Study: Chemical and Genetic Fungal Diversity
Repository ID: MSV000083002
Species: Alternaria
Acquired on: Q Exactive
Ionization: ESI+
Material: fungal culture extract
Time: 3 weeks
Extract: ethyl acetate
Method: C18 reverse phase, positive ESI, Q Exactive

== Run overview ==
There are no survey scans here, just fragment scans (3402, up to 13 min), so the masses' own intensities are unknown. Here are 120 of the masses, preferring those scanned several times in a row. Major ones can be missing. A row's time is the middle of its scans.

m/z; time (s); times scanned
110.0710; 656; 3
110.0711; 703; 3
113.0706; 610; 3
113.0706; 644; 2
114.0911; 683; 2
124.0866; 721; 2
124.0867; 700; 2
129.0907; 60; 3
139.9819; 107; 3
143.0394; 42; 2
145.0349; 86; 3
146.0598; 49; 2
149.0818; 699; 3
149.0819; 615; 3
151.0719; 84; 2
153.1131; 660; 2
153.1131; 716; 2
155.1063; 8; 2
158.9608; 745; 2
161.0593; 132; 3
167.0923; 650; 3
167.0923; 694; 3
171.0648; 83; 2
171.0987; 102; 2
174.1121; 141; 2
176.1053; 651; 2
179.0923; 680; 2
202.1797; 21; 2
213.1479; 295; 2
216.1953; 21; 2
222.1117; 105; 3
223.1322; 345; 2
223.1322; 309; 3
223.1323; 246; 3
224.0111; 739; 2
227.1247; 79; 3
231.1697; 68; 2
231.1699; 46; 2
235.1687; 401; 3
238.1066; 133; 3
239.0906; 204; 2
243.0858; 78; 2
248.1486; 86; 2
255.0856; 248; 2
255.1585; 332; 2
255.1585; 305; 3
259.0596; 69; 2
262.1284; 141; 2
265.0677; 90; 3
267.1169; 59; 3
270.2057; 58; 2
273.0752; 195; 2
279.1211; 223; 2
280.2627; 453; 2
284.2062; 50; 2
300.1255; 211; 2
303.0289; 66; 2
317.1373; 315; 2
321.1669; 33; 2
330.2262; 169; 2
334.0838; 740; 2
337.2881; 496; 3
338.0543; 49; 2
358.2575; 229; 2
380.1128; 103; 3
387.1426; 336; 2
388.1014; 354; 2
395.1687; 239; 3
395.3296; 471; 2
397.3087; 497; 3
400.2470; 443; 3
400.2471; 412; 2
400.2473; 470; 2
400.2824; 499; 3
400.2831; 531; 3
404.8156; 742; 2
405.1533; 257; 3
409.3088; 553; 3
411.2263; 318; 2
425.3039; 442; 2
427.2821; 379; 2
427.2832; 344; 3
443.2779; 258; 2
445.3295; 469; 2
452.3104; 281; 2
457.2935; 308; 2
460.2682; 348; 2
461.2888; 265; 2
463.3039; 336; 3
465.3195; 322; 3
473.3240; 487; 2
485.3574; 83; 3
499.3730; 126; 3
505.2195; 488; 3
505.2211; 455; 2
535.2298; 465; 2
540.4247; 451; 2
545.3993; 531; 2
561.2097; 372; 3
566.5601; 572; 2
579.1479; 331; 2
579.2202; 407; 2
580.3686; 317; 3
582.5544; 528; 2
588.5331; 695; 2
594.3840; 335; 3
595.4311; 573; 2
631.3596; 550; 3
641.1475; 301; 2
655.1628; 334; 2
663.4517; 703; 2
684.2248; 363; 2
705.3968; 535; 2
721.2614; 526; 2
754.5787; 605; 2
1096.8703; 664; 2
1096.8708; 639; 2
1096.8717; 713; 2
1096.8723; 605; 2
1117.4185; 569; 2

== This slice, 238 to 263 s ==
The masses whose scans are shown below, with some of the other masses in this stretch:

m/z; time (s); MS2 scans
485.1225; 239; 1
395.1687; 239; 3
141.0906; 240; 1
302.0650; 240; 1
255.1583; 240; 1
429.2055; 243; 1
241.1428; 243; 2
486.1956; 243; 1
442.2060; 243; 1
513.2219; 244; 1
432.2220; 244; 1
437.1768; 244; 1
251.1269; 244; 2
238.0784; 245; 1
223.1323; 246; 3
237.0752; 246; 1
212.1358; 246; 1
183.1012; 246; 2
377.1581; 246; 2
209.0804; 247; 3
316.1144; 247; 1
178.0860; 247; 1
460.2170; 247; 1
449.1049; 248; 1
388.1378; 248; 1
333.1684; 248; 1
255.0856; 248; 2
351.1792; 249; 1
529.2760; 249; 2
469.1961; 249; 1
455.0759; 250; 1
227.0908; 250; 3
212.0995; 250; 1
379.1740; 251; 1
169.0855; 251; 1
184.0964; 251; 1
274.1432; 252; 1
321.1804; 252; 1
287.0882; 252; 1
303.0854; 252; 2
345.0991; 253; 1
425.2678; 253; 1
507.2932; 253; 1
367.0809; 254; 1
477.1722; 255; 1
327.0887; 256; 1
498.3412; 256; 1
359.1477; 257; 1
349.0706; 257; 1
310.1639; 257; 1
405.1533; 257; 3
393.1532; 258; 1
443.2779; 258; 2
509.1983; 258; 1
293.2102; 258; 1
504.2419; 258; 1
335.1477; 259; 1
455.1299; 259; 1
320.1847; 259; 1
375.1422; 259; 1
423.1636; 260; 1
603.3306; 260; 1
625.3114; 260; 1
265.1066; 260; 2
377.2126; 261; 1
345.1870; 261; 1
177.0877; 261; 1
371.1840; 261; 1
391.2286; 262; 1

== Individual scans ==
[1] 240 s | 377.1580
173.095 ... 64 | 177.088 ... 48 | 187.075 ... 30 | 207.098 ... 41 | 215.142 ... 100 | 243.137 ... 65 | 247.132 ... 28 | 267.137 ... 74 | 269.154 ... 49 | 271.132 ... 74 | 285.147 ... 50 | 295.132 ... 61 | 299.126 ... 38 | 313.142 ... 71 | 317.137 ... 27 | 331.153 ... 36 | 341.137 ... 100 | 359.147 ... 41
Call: Ion formula C20H25O7+; adduct and structure open.
Assigned peaks:
- 173.095 C12H13O+
- 187.075 C12H11O2+
- 215.142 C15H19O+
- 243.137 C16H19O2+
- 247.132 C15H19O3+
- 267.137 C18H19O2+
- 269.154 C18H21O2+
- 271.132 C17H19O3+
- 285.147 C18H21O3+ (loss of C2H4O4)
- 295.132 C19H19O3+
- 299.126 C18H19O4+ (loss of C2H6O3)
- 313.142 C19H21O4+ (loss of CH2O2 + H2O)
- 317.137 C18H21O5+ (loss of C2H4O2)
- 331.153 C19H23O5+ (loss of CH2O2)
- 341.137 C20H21O5+ (loss of 2 H2O)
- 359.147 C20H23O6+ (loss of H2O)

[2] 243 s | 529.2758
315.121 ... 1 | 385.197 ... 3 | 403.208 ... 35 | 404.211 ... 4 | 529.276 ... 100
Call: Ion C28H42NaO8+, likely [M+Na]+ of C28H42O8; structure open.
Assigned peaks:
- 385.197 C21H30NaO5+
- 403.208 C21H32NaO6+
- 529.276 C28H42NaO8+ (precursor)

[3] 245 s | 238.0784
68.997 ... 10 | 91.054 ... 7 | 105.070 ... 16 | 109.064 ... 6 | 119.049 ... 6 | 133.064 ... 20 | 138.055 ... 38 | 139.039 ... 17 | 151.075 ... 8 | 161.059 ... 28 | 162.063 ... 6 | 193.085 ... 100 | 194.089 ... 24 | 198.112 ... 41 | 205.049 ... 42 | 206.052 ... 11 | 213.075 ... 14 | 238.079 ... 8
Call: Ion formula C12H13O5+; adduct and structure open. The selected precursor is its M+1 isotope peak.

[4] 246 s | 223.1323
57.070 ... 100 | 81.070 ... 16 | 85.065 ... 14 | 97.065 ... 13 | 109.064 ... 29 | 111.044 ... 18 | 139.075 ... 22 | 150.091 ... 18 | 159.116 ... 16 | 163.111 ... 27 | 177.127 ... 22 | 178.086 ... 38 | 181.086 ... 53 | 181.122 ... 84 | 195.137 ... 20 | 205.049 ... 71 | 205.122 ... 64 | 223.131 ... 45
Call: Ion formula C13H19O3+; adduct and structure open.
Assigned peaks:
- 57.070 C4H9+
- 81.070 C6H9+
- 85.065 C5H9O+
- 97.065 C6H9O+
- 109.064 C7H9O+
- 111.044 C6H7O2+
- 139.075 C8H11O2+ (loss of C5H8O)
- 159.116 C12H15+ (loss of CH2O2 + H2O)
- 163.111 C11H15O+ (loss of C2H4O2)
- 177.127 C12H17O+ (loss of CH2O2)
- 181.086 C10H13O3+ (loss of C3H6)
- 181.122 C11H17O2+ (loss of C2H2O)
- 195.137 C12H19O2+ (loss of CO)
- 205.122 C13H17O2+ (loss of H2O)
- 223.131 C13H19O3+ (precursor)

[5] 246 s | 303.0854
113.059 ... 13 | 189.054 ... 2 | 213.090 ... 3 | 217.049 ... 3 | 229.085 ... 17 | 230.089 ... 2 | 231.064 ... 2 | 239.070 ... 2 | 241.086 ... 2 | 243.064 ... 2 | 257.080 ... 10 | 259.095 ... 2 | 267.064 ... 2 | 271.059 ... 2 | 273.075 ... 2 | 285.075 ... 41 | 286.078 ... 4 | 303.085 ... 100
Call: Ion C16H15O6+, likely [M+H]+ of C16H14O6; structure open.
Assigned peaks:
- 113.059 C6H9O2+
- 189.054 C11H9O3+
- 213.090 C14H13O2+ (loss of C2H2O4)
- 217.049 C12H9O4+ (loss of C4H6O2)
- 229.085 C14H13O3+ (loss of C2H2O3)
- 231.064 C13H11O4+ (loss of C3H4O2)
- 239.070 C15H11O3+ (loss of CH2O2 + H2O)
- 241.086 C15H13O3+ (loss of CH2O3)
- 257.080 C15H13O4+ (loss of CH2O2)
- 259.095 C15H15O4+ (loss of CO2)
- 267.064 C16H11O4+ (loss of 2 H2O)
- 273.075 C15H13O5+ (loss of CH2O)
- 285.075 C16H13O5+ (loss of H2O)
- 303.085 C16H15O6+ (precursor)

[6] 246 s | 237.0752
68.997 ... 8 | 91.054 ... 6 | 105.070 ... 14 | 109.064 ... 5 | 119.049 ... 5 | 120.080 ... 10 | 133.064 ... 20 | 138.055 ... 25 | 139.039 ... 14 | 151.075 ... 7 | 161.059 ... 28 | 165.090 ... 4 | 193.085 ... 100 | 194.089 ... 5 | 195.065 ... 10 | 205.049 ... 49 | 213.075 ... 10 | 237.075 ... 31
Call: The ion is best explained as C12H13O5+.
Assigned peaks:
- 68.997 C3HO2+
- 91.054 C7H7+
- 105.070 C8H9+
- 109.064 C7H9O+
- 119.049 C8H7O+
- 133.064 C9H9O+
- 139.039 C7H7O3+ (loss of C5H6O2)
- 151.075 C9H11O2+ (loss of C3H2O3)
- 161.059 C10H9O2+ (loss of C2H4O3)
- 165.090 C10H13O2+ (loss of C2O3)
- 193.085 C11H13O3+ (loss of CO2)
- 195.065 C10H11O4+ (loss of C2H2O)
- 205.049 C11H9O4+ (loss of CH4O)
- 237.075 C12H13O5+ (precursor)

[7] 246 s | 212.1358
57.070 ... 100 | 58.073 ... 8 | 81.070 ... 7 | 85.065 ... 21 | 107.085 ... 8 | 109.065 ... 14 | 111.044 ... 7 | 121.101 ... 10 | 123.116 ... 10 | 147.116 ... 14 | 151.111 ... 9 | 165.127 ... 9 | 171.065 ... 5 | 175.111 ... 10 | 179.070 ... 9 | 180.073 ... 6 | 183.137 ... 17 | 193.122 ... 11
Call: Best ion formula, uncertain: C12H19O3+. The selected precursor is its M+1 isotope peak.

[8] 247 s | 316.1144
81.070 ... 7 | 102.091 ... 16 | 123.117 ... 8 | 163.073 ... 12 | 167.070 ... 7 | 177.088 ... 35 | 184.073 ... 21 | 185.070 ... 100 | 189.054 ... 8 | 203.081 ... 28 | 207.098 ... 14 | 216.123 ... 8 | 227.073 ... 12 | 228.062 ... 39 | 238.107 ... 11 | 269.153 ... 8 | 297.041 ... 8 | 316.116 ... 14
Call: Mass differences fit C5H8O4 to 184.073. Small ions: 123.117 C9H15+, 102.091 C5H12NO+, 81.070 C6H9+.

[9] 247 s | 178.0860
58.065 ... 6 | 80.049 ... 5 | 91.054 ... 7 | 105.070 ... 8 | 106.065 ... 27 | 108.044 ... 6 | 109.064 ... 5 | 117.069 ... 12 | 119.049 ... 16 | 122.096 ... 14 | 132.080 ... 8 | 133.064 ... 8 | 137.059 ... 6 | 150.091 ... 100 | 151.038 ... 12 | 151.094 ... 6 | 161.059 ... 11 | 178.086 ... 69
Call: Ion formula C10H12NO2+; adduct and structure open.
Assigned peaks:
- 58.065 C3H8N+
- 80.049 C5H6N+ (loss of C5H6O2)
- 91.054 C7H7+ (loss of C3H5NO2)
- 105.070 C8H9+ (loss of C2H3NO2)
- 106.065 C7H8N+ (loss of C3H4O2)
- 108.044 C6H6NO+ (loss of C4H6O)
- 109.064 C7H9O+ (loss of C3H3NO)
- 117.069 C9H9+ (loss of CH3NO2)
- 119.049 C8H7O+ (loss of C2H5NO)
- 122.096 C8H12N+ (loss of C2O2)
- 132.080 C9H10N+ (loss of CH2O2)
- 133.064 C9H9O+ (loss of CH3NO)
- 137.059 C8H9O2+ (loss of C2H3N)
- 150.091 C9H12NO+ (loss of CO)
- 161.059 C10H9O2+ (loss of NH3)
- 178.086 C10H12NO2+ (precursor)

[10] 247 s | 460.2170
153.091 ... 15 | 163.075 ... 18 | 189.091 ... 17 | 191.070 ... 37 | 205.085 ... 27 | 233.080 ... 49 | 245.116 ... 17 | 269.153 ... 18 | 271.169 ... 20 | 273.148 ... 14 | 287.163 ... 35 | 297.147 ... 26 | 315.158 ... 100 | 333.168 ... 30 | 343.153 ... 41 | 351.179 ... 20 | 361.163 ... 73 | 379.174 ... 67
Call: Best ion formula, uncertain: C21H34NO10+.
Assigned peaks:
- 153.091 C9H13O2+
- 163.075 C10H11O2+
- 189.091 C12H13O2+
- 191.070 C11H11O3+
- 205.085 C12H13O3+
- 233.080 C13H13O4+
- 245.116 C15H17O3+
- 269.153 C18H21O2+
- 271.169 C18H23O2+
- 287.163 C18H23O3+
- 297.147 C19H21O3+
- 315.158 C19H23O4+
- 333.168 C19H25O5+
- 343.153 C20H23O5+
- 351.179 C19H27O6+
- 361.163 C20H25O6+
- 379.174 C20H27O7+

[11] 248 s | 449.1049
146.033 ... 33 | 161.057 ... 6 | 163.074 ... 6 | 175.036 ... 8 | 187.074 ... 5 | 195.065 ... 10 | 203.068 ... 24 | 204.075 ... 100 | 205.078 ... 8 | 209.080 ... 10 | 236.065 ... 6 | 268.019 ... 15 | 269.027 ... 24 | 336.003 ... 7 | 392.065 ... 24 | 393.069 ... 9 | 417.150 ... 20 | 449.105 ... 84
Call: Best ion formula, uncertain: C20H26NaO6S2+.
Assigned peaks:
- 146.033 C7H7NaO2+•
- 161.057 C8H10NaO2+
- 163.074 C10H11O2+
- 175.036 C8H8NaO3+
- 195.065 C10H11O4+
- 203.068 C10H12NaO3+
- 204.075 C10H13NaO3+•
- 209.080 C11H13O4+
- 268.019 C10H13NaO3S2+•
- 269.027 C10H14NaO3S2+
- 449.105 C20H26NaO6S2+ (precursor)

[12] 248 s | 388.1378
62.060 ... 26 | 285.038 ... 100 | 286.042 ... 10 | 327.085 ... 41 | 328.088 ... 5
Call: Tentative formulas, best first: C20H22NO7+ 0.83. Under C20H22NO7+: peaks explained: 327.085 C18H15O6+, 285.038 C15H9O6+.

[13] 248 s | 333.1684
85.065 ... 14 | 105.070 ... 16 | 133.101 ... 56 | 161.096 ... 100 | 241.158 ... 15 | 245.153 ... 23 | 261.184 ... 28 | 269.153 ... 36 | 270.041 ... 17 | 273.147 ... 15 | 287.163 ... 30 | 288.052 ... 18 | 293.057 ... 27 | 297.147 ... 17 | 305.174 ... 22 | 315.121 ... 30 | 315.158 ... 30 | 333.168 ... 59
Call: Ion formula C19H25O5+; adduct and structure open.
Assigned peaks:
- 85.065 C5H9O+
- 105.070 C8H9+
- 133.101 C10H13+
- 161.096 C11H13O+
- 241.158 C17H21O+ (loss of C2H4O4)
- 245.153 C16H21O2+ (loss of C3H4O3)
- 261.184 C17H25O2+ (loss of C2O3)
- 269.153 C18H21O2+ (loss of CH2O2 + H2O)
- 273.147 C17H21O3+ (loss of C2H4O2)
- 287.163 C18H23O3+ (loss of CH2O2)
- 297.147 C19H21O3+ (loss of 2 H2O)
- 305.174 C18H25O4+ (loss of CO)
- 315.158 C19H23O4+ (loss of H2O)
- 333.168 C19H25O5+ (precursor)

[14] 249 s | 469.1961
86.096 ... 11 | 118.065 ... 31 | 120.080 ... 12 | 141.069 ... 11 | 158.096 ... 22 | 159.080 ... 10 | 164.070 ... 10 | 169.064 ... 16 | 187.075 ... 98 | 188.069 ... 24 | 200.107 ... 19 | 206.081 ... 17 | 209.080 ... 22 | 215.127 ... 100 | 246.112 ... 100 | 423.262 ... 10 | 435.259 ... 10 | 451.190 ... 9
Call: Small ions: 158.096 C11H12N+, 141.069 C11H9+, 120.080 C8H10N+, 118.065 C8H8N+, 86.096 C5H12N+. Tentative formulas, best first: C25H29N2O7+ 0.23.

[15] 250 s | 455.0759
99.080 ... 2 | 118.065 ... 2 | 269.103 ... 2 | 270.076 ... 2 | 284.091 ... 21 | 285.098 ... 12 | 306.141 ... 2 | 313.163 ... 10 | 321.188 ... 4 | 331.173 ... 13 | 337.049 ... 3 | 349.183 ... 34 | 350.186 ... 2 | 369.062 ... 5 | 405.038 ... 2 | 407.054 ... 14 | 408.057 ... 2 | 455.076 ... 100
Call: Small ions: 118.065 C8H8N+, 99.080 C6H11O+.

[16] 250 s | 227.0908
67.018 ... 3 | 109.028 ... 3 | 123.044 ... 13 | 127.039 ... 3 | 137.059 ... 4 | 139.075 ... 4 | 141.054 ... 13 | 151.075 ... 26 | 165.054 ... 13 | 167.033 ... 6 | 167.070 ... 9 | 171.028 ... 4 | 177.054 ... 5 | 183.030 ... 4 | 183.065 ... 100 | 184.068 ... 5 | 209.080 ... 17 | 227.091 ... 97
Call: Ion C11H15O5+, likely [M+H]+ of C11H14O5; structure open.
Candidates for C11H14O5 [M+H]+, with the chance of each:
- pyrenocine B, COc1cc(=O)oc(C)c1C(=O)CC(C)O (0.21)
- Isochlamydosporol, COc1cc(=O)oc2c1C(O)OC(C)C2C (0.09)
- not listed (0.70)
Assigned peaks:
- 123.044 C7H7O2+
- 137.059 C8H9O2+ (loss of C3H6O3)
- 141.054 C7H9O3+ (loss of C4H6O2)
- 151.075 C9H11O2+ (loss of C2H4O3)
- 165.054 C9H9O3+ (loss of C2H6O2)
- 167.033 C8H7O4+ (loss of C3H8O)
- 167.070 C9H11O3+ (loss of C2H4O2)
- 177.054 C10H9O3+
- 183.065 C9H11O4+ (loss of C2H4O)
- 209.080 C11H13O4+ (loss of H2O)
- 227.091 C11H15O5+ (precursor)

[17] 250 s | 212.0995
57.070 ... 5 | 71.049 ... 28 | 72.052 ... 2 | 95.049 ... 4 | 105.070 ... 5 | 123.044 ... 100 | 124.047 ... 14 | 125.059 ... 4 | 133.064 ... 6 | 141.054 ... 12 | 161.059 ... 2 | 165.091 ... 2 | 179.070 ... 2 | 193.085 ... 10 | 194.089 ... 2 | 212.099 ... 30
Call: Small ions: 71.049 C4H7O+, 57.070 C4H9+.

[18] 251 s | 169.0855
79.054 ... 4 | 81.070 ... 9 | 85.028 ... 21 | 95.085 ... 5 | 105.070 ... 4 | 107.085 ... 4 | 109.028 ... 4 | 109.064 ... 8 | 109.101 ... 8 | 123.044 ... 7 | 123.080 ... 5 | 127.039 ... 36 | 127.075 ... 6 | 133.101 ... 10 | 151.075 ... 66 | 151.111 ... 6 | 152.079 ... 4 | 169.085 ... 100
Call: Ion C9H13O3+, likely [M+H]+ of C9H12O3; structure open.
Candidates for C9H12O3 [M+H]+, with the chance of each:
- 5-acetyl-2,6-dimethyl-2,3-dihydropyran-4-one, CC(=O)C1=C(C)OC(C)CC1=O (0.21)
- 2-acetyl-3-hydroxy-5-methylcyclohex-2-en-1-one, CC(=O)C1=C(O)CC(C)CC1=O (0.12)
- not listed (0.67)
Assigned peaks:
- 79.054 C6H7+ (loss of C3H6O3)
- 81.070 C6H9+ (loss of C3H4O3)
- 85.028 C4H5O2+ (loss of C5H8O)
- 95.085 C7H11+ (loss of C2H2O3)
- 105.070 C8H9+ (loss of CH2O2 + H2O)
- 107.085 C8H11+ (loss of CH2O3)
- 109.028 C6H5O2+ (loss of C3H8O)
- 109.064 C7H9O+ (loss of C2H4O2)
- 123.044 C7H7O2+ (loss of C2H6O)
- 123.080 C8H11O+ (loss of CH2O2)
- 127.039 C6H7O3+ (loss of C3H6)
- 127.075 C7H11O2+ (loss of C2H2O)
- 151.075 C9H11O2+ (loss of H2O)
- 169.085 C9H13O3+ (precursor)

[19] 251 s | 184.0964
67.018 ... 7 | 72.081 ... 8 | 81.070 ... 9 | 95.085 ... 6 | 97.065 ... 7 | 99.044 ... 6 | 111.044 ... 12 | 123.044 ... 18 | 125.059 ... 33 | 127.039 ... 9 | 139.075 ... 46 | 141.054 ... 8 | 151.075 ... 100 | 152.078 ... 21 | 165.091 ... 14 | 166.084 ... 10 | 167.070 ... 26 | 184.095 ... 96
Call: Ion formula C9H14NO3+; adduct and structure open.

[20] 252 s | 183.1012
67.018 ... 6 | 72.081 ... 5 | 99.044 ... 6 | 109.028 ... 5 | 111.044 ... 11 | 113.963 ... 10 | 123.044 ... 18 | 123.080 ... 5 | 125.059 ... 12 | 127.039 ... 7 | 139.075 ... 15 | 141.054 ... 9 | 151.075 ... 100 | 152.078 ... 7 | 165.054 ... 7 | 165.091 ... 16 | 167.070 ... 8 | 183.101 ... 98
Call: Ion formula C10H15O3+; adduct and structure open.
Assigned peaks:
- 67.018 C4H3O+
- 99.044 C5H7O2+ (loss of C5H8O)
- 109.028 C6H5O2+ (loss of C4H10O)
- 111.044 C6H7O2+ (loss of C4H8O)
- 123.044 C7H7O2+ (loss of C3H8O)
- 123.080 C8H11O+ (loss of C2H4O2)
- 125.059 C7H9O2+ (loss of C3H6O)
- 127.039 C6H7O3+ (loss of C4H8)
- 139.075 C8H11O2+ (loss of C2H4O)
- 141.054 C7H9O3+ (loss of C3H6)
- 151.075 C9H11O2+ (loss of CH4O)
- 165.091 C10H13O2+ (loss of H2O)
- 167.070 C9H11O3+ (loss of CH4)
- 183.101 C10H15O3+ (precursor)

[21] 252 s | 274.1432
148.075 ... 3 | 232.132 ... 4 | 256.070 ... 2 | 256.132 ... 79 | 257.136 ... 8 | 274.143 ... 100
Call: Ion C16H20NO3+, likely [M+H]+ of C16H19NO3; structure open.
Assigned peaks:
- 232.132 C14H18NO2+ (loss of C2H2O)
- 256.132 C16H18NO2+ (loss of H2O)
- 274.143 C16H20NO3+ (precursor)

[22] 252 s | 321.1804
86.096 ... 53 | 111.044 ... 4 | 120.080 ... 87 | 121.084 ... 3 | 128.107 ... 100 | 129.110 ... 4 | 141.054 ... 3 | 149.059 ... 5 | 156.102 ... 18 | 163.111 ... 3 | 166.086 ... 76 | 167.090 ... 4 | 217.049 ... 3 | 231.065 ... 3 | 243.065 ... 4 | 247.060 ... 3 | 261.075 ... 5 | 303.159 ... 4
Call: Ion C17H25N2O4+, likely [M+H]+ of C17H24N2O4; structure open. Class: Carboxylic acids and derivatives.
Candidates for C17H24N2O4 [M+H]+, with the chance of each:
- CC(=O)NC(CC(C)C)C(=O)NC(Cc1ccccc1)C(=O)O (0.20)
- CCC(C)C(NC(C)=O)C(=O)NC(Cc1ccccc1)C(=O)O (in silico) (0.16)
- not listed (0.64)
Assigned peaks:
- 86.096 C5H12N+
- 111.044 C6H7O2+
- 120.080 C8H10N+
- 128.107 C7H14NO+
- 149.059 C9H9O2+
- 156.102 C8H14NO2+
- 166.086 C9H12NO2+

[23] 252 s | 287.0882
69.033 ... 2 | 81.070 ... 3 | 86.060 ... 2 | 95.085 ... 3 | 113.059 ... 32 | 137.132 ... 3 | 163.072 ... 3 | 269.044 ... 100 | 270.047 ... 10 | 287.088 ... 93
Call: Ion formula C14H16NaO5+; adduct and structure open. Another ion of the same compound would help confirm this.

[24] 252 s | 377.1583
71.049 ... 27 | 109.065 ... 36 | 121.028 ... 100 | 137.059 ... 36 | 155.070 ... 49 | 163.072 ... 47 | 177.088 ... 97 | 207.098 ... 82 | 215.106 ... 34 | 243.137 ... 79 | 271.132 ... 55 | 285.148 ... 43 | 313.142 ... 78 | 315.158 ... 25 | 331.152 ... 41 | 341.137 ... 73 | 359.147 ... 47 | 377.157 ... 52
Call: Ion C20H25O7+, likely [M+H]+ of C20H24O7; structure open.
Assigned peaks:
- 71.049 C4H7O+
- 109.065 C7H9O+
- 121.028 C7H5O2+
- 137.059 C8H9O2+
- 155.070 C8H11O3+
- 215.106 C14H15O2+
- 243.137 C16H19O2+
- 271.132 C17H19O3+
- 285.148 C18H21O3+ (loss of C2H4O4)
- 313.142 C19H21O4+ (loss of CH2O2 + H2O)
- 315.158 C19H23O4+ (loss of CH2O3)
- 331.152 C19H23O5+ (loss of CH2O2)
- 341.137 C20H21O5+ (loss of 2 H2O)
- 359.147 C20H23O6+ (loss of H2O)
- 377.157 C20H25O7+ (precursor)

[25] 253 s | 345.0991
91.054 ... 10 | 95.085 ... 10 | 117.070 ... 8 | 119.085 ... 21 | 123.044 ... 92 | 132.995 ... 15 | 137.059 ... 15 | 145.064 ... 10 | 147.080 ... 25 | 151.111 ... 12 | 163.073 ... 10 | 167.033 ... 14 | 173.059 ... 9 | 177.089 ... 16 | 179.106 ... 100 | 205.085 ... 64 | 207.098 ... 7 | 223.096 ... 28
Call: Ion C15H21O7S+, likely [M+H]+ of C15H20O7S; structure open.
Assigned peaks:
- 91.054 C7H7+
- 95.085 C7H11+
- 117.070 C9H9+
- 119.085 C9H11+
- 123.044 C7H7O2+
- 132.995 C4H5O3S+
- 137.059 C8H9O2+
- 145.064 C10H9O+
- 147.080 C10H11O+
- 151.111 C10H15O+
- 167.033 C8H7O4+
- 173.059 C11H9O2+
- 179.106 C11H15O2+
- 205.085 C12H13O3+
- 223.096 C12H15O4+

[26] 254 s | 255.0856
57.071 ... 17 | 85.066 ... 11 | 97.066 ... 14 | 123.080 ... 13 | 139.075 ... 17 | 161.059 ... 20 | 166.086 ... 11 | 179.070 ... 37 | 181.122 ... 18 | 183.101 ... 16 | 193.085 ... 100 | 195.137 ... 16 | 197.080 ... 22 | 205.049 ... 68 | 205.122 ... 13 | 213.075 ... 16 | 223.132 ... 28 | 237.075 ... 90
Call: Ion formula C12H15O6+; adduct and structure open.
Assigned peaks:
- 123.080 C8H11O+
- 139.075 C8H11O2+
- 161.059 C10H9O2+ (loss of C2H6O4)
- 179.070 C10H11O3+ (loss of C2H4O3)
- 183.101 C10H15O3+ (loss of C2O3)
- 193.085 C11H13O3+ (loss of CH2O3)
- 197.080 C10H13O4+ (loss of C2H2O2)
- 205.049 C11H9O4+
- 213.075 C10H13O5+ (loss of C2H2O)
- 237.075 C12H13O5+ (loss of H2O)

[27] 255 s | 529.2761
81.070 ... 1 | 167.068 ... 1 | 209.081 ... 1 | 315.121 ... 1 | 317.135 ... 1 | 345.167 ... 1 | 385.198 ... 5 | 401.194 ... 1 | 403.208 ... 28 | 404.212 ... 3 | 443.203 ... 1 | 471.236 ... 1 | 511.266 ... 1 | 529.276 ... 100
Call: Best ion formula, uncertain: C28H42NaO8+.
Assigned peaks:
- 317.135 C16H22NaO5+
- 385.198 C21H30NaO5+
- 403.208 C21H32NaO6+
- 529.276 C28H42NaO8+ (precursor)

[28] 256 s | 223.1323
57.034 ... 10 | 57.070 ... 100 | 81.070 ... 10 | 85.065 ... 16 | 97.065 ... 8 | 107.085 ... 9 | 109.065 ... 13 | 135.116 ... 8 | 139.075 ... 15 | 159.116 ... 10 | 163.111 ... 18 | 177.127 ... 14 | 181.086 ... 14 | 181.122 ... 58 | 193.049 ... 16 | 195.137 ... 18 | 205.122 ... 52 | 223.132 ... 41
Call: Ion formula C13H19O3+; adduct and structure open.
Assigned peaks:
- 57.034 C3H5O+
- 57.070 C4H9+
- 81.070 C6H9+
- 85.065 C5H9O+
- 97.065 C6H9O+
- 107.085 C8H11+
- 109.065 C7H9O+
- 135.116 C10H15+ (loss of C3H4O3)
- 139.075 C8H11O2+ (loss of C5H8O)
- 159.116 C12H15+ (loss of CH2O2 + H2O)
- 163.111 C11H15O+ (loss of C2H4O2)
- 177.127 C12H17O+ (loss of CH2O2)
- 181.086 C10H13O3+ (loss of C3H6)
- 181.122 C11H17O2+ (loss of C2H2O)
- 195.137 C12H19O2+ (loss of CO)
- 205.122 C13H17O2+ (loss of H2O)
- 223.132 C13H19O3+ (precursor)

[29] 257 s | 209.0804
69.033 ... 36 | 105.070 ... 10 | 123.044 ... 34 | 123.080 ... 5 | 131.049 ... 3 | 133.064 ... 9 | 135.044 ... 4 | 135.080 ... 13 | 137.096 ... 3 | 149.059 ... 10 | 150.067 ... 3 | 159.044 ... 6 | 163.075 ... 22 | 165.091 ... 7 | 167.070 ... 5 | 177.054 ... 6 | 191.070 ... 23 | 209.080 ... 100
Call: Ion formula C11H13O4+; adduct and structure open.
Assigned peaks:
- 69.033 C4H5O+
- 105.070 C8H9+
- 123.044 C7H7O2+ (loss of C4H6O2)
- 123.080 C8H11O+ (loss of C3H2O3)
- 131.049 C9H7O+ (loss of C2H6O3)
- 133.064 C9H9O+ (loss of C2H4O3)
- 135.044 C8H7O2+ (loss of C3H6O2)
- 135.080 C9H11O+ (loss of C2H2O3)
- 137.096 C9H13O+ (loss of C2O3)
- 149.059 C9H9O2+ (loss of C2H4O2)
- 159.044 C10H7O2+
- 163.075 C10H11O2+ (loss of CH2O2)
- 165.091 C10H13O2+ (loss of CO2)
- 167.070 C9H11O3+ (loss of C2H2O)
- 177.054 C10H9O3+ (loss of CH4O)
- 191.070 C11H11O3+ (loss of H2O)
- 209.080 C11H13O4+ (precursor)

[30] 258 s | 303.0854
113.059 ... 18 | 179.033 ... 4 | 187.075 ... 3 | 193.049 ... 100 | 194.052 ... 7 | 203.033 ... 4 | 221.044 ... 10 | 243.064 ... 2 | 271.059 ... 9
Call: [M+H]+ of C16H14O6; best candidate, uncertain: COC(=O)c1cc(C)cc(O)c1C(=O)c1c(O)cccc1O. Class: Benzene and substituted derivatives.
Candidates for C16H14O6 [M+H]+, with the chance of each:
- COC(=O)c1cc(C)cc(O)c1C(=O)c1c(O)cccc1O (0.64)
- COC(=O)c1c(C(=O)c2c(O)cccc2O)ccc(C)c1O (in silico) (0.04)
- not listed (0.32)
Assigned peaks:
- 113.059 C6H9O2+
- 193.049 C10H9O4+
- 221.044 C11H9O5+ (loss of C5H6O)
- 271.059 C15H11O5+ (loss of CH4O)

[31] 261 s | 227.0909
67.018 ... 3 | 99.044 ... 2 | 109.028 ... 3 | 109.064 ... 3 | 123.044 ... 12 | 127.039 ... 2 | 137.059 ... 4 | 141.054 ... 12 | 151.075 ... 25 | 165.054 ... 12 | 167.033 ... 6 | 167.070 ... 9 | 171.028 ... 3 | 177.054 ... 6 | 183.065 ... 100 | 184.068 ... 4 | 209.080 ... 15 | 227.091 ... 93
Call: Ion C11H15O5+, likely [M+H]+ of C11H14O5; structure open.
Candidates for C11H14O5 [M+H]+, with the chance of each:
- pyrenocine B, COc1cc(=O)oc(C)c1C(=O)CC(C)O (0.21)
- Isochlamydosporol, COc1cc(=O)oc2c1C(O)OC(C)C2C (0.09)
- not listed (0.70)
Assigned peaks:
- 123.044 C7H7O2+
- 141.054 C7H9O3+ (loss of C4H6O2)
- 151.075 C9H11O2+ (loss of C2H4O3)
- 165.054 C9H9O3+ (loss of C2H6O2)
- 167.033 C8H7O4+ (loss of C3H8O)
- 167.070 C9H11O3+ (loss of C2H4O2)
- 177.054 C10H9O3+
- 183.065 C9H11O4+ (loss of C2H4O)
- 209.080 C11H13O4+ (loss of H2O)
- 227.091 C11H15O5+ (precursor)

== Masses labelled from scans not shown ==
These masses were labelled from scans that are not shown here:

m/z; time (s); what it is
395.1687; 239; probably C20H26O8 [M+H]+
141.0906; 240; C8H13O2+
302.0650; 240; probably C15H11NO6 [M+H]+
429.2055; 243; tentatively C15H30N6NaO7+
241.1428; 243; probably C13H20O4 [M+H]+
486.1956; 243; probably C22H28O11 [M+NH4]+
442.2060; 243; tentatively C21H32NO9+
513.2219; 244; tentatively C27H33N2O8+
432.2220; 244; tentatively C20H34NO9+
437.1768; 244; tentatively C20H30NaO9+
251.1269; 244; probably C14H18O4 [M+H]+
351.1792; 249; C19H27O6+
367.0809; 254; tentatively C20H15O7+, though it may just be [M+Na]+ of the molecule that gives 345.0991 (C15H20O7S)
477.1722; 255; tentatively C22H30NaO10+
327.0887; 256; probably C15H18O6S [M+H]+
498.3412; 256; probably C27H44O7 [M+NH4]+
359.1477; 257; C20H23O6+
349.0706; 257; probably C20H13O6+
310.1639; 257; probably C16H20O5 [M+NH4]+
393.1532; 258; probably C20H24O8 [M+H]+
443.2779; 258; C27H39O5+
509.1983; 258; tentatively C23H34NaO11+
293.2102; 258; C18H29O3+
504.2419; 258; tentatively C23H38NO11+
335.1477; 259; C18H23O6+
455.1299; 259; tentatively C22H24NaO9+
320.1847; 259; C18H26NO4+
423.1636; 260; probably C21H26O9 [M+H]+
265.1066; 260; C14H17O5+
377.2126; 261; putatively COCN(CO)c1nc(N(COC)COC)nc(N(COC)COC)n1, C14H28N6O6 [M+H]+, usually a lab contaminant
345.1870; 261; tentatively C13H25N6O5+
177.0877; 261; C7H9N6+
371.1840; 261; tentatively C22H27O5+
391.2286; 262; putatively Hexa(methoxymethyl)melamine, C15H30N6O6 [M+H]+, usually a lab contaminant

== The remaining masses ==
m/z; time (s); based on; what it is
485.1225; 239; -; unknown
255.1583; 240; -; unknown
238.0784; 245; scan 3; perhaps an isotope peak of C12H13O5+
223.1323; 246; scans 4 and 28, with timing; probably [M+H-H2O]+ of the molecule that gives 241.1428 (C13H20O4)
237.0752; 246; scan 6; C12H13O5+
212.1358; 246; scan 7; perhaps an isotope peak of C12H19O3+
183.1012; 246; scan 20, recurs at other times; C10H15O3+ (perhaps background, or a peak's tail)
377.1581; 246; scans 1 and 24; probably C20H24O7 [M+H]+
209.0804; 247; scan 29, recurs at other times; C11H13O4+ (perhaps background, or a peak's tail)
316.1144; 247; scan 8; unknown
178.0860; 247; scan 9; C10H12NO2+
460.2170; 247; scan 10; tentatively C21H34NO10+
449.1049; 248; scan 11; tentatively C20H26NaO6S2+
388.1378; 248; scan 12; unknown
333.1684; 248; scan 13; C19H25O5+
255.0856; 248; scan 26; C12H15O6+
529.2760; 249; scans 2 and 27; probably C28H42O8 [M+Na]+
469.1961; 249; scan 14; unknown
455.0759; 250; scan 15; unknown
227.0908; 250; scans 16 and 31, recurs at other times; probably C11H14O5 [M+H]+ (perhaps background, or a peak's tail)
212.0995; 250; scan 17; unknown
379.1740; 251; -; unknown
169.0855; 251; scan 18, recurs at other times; probably C9H12O3 [M+H]+ (perhaps background, or a peak's tail)
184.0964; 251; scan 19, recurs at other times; probably C9H14NO3+ (perhaps background, or a peak's tail)
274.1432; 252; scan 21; probably C16H19NO3 [M+H]+
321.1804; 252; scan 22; probably C17H24N2O4 [M+H]+
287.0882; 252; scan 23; probably C14H16NaO5+
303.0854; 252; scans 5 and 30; tentatively COC(=O)c1cc(C)cc(O)c1C(=O)c1c(O)cccc1O, C16H14O6 [M+H]+
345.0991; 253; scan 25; probably C15H20O7S [M+H]+
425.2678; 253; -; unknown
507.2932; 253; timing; probably [M+H]+ of the molecule that gives 529.2760 (C28H42O8)
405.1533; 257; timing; probably [M+H-H2O]+ of the molecule that gives 423.1636 (C21H26O9)
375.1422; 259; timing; probably [M+H-H2O]+ of the molecule that gives 393.1532 (C20H24O8)
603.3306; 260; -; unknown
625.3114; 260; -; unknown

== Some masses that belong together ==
- At 243 s, 2 masses probably come from one molecule, C13H20O4: 241.1428 [M+H]+ and 223.1323 [M+H-H2O]+.
- At 249 s, 2 masses probably come from one molecule, C28H42O8: 529.2760 [M+Na]+ and 507.2932 [M+H]+.
- At 258 s, 2 masses probably come from one molecule, C20H24O8: 393.1532 [M+H]+ and 375.1422 [M+H-H2O]+.
- At 260 s, 2 masses probably come from one molecule, C21H26O9: 423.1636 [M+H]+ and 405.1533 [M+H-H2O]+.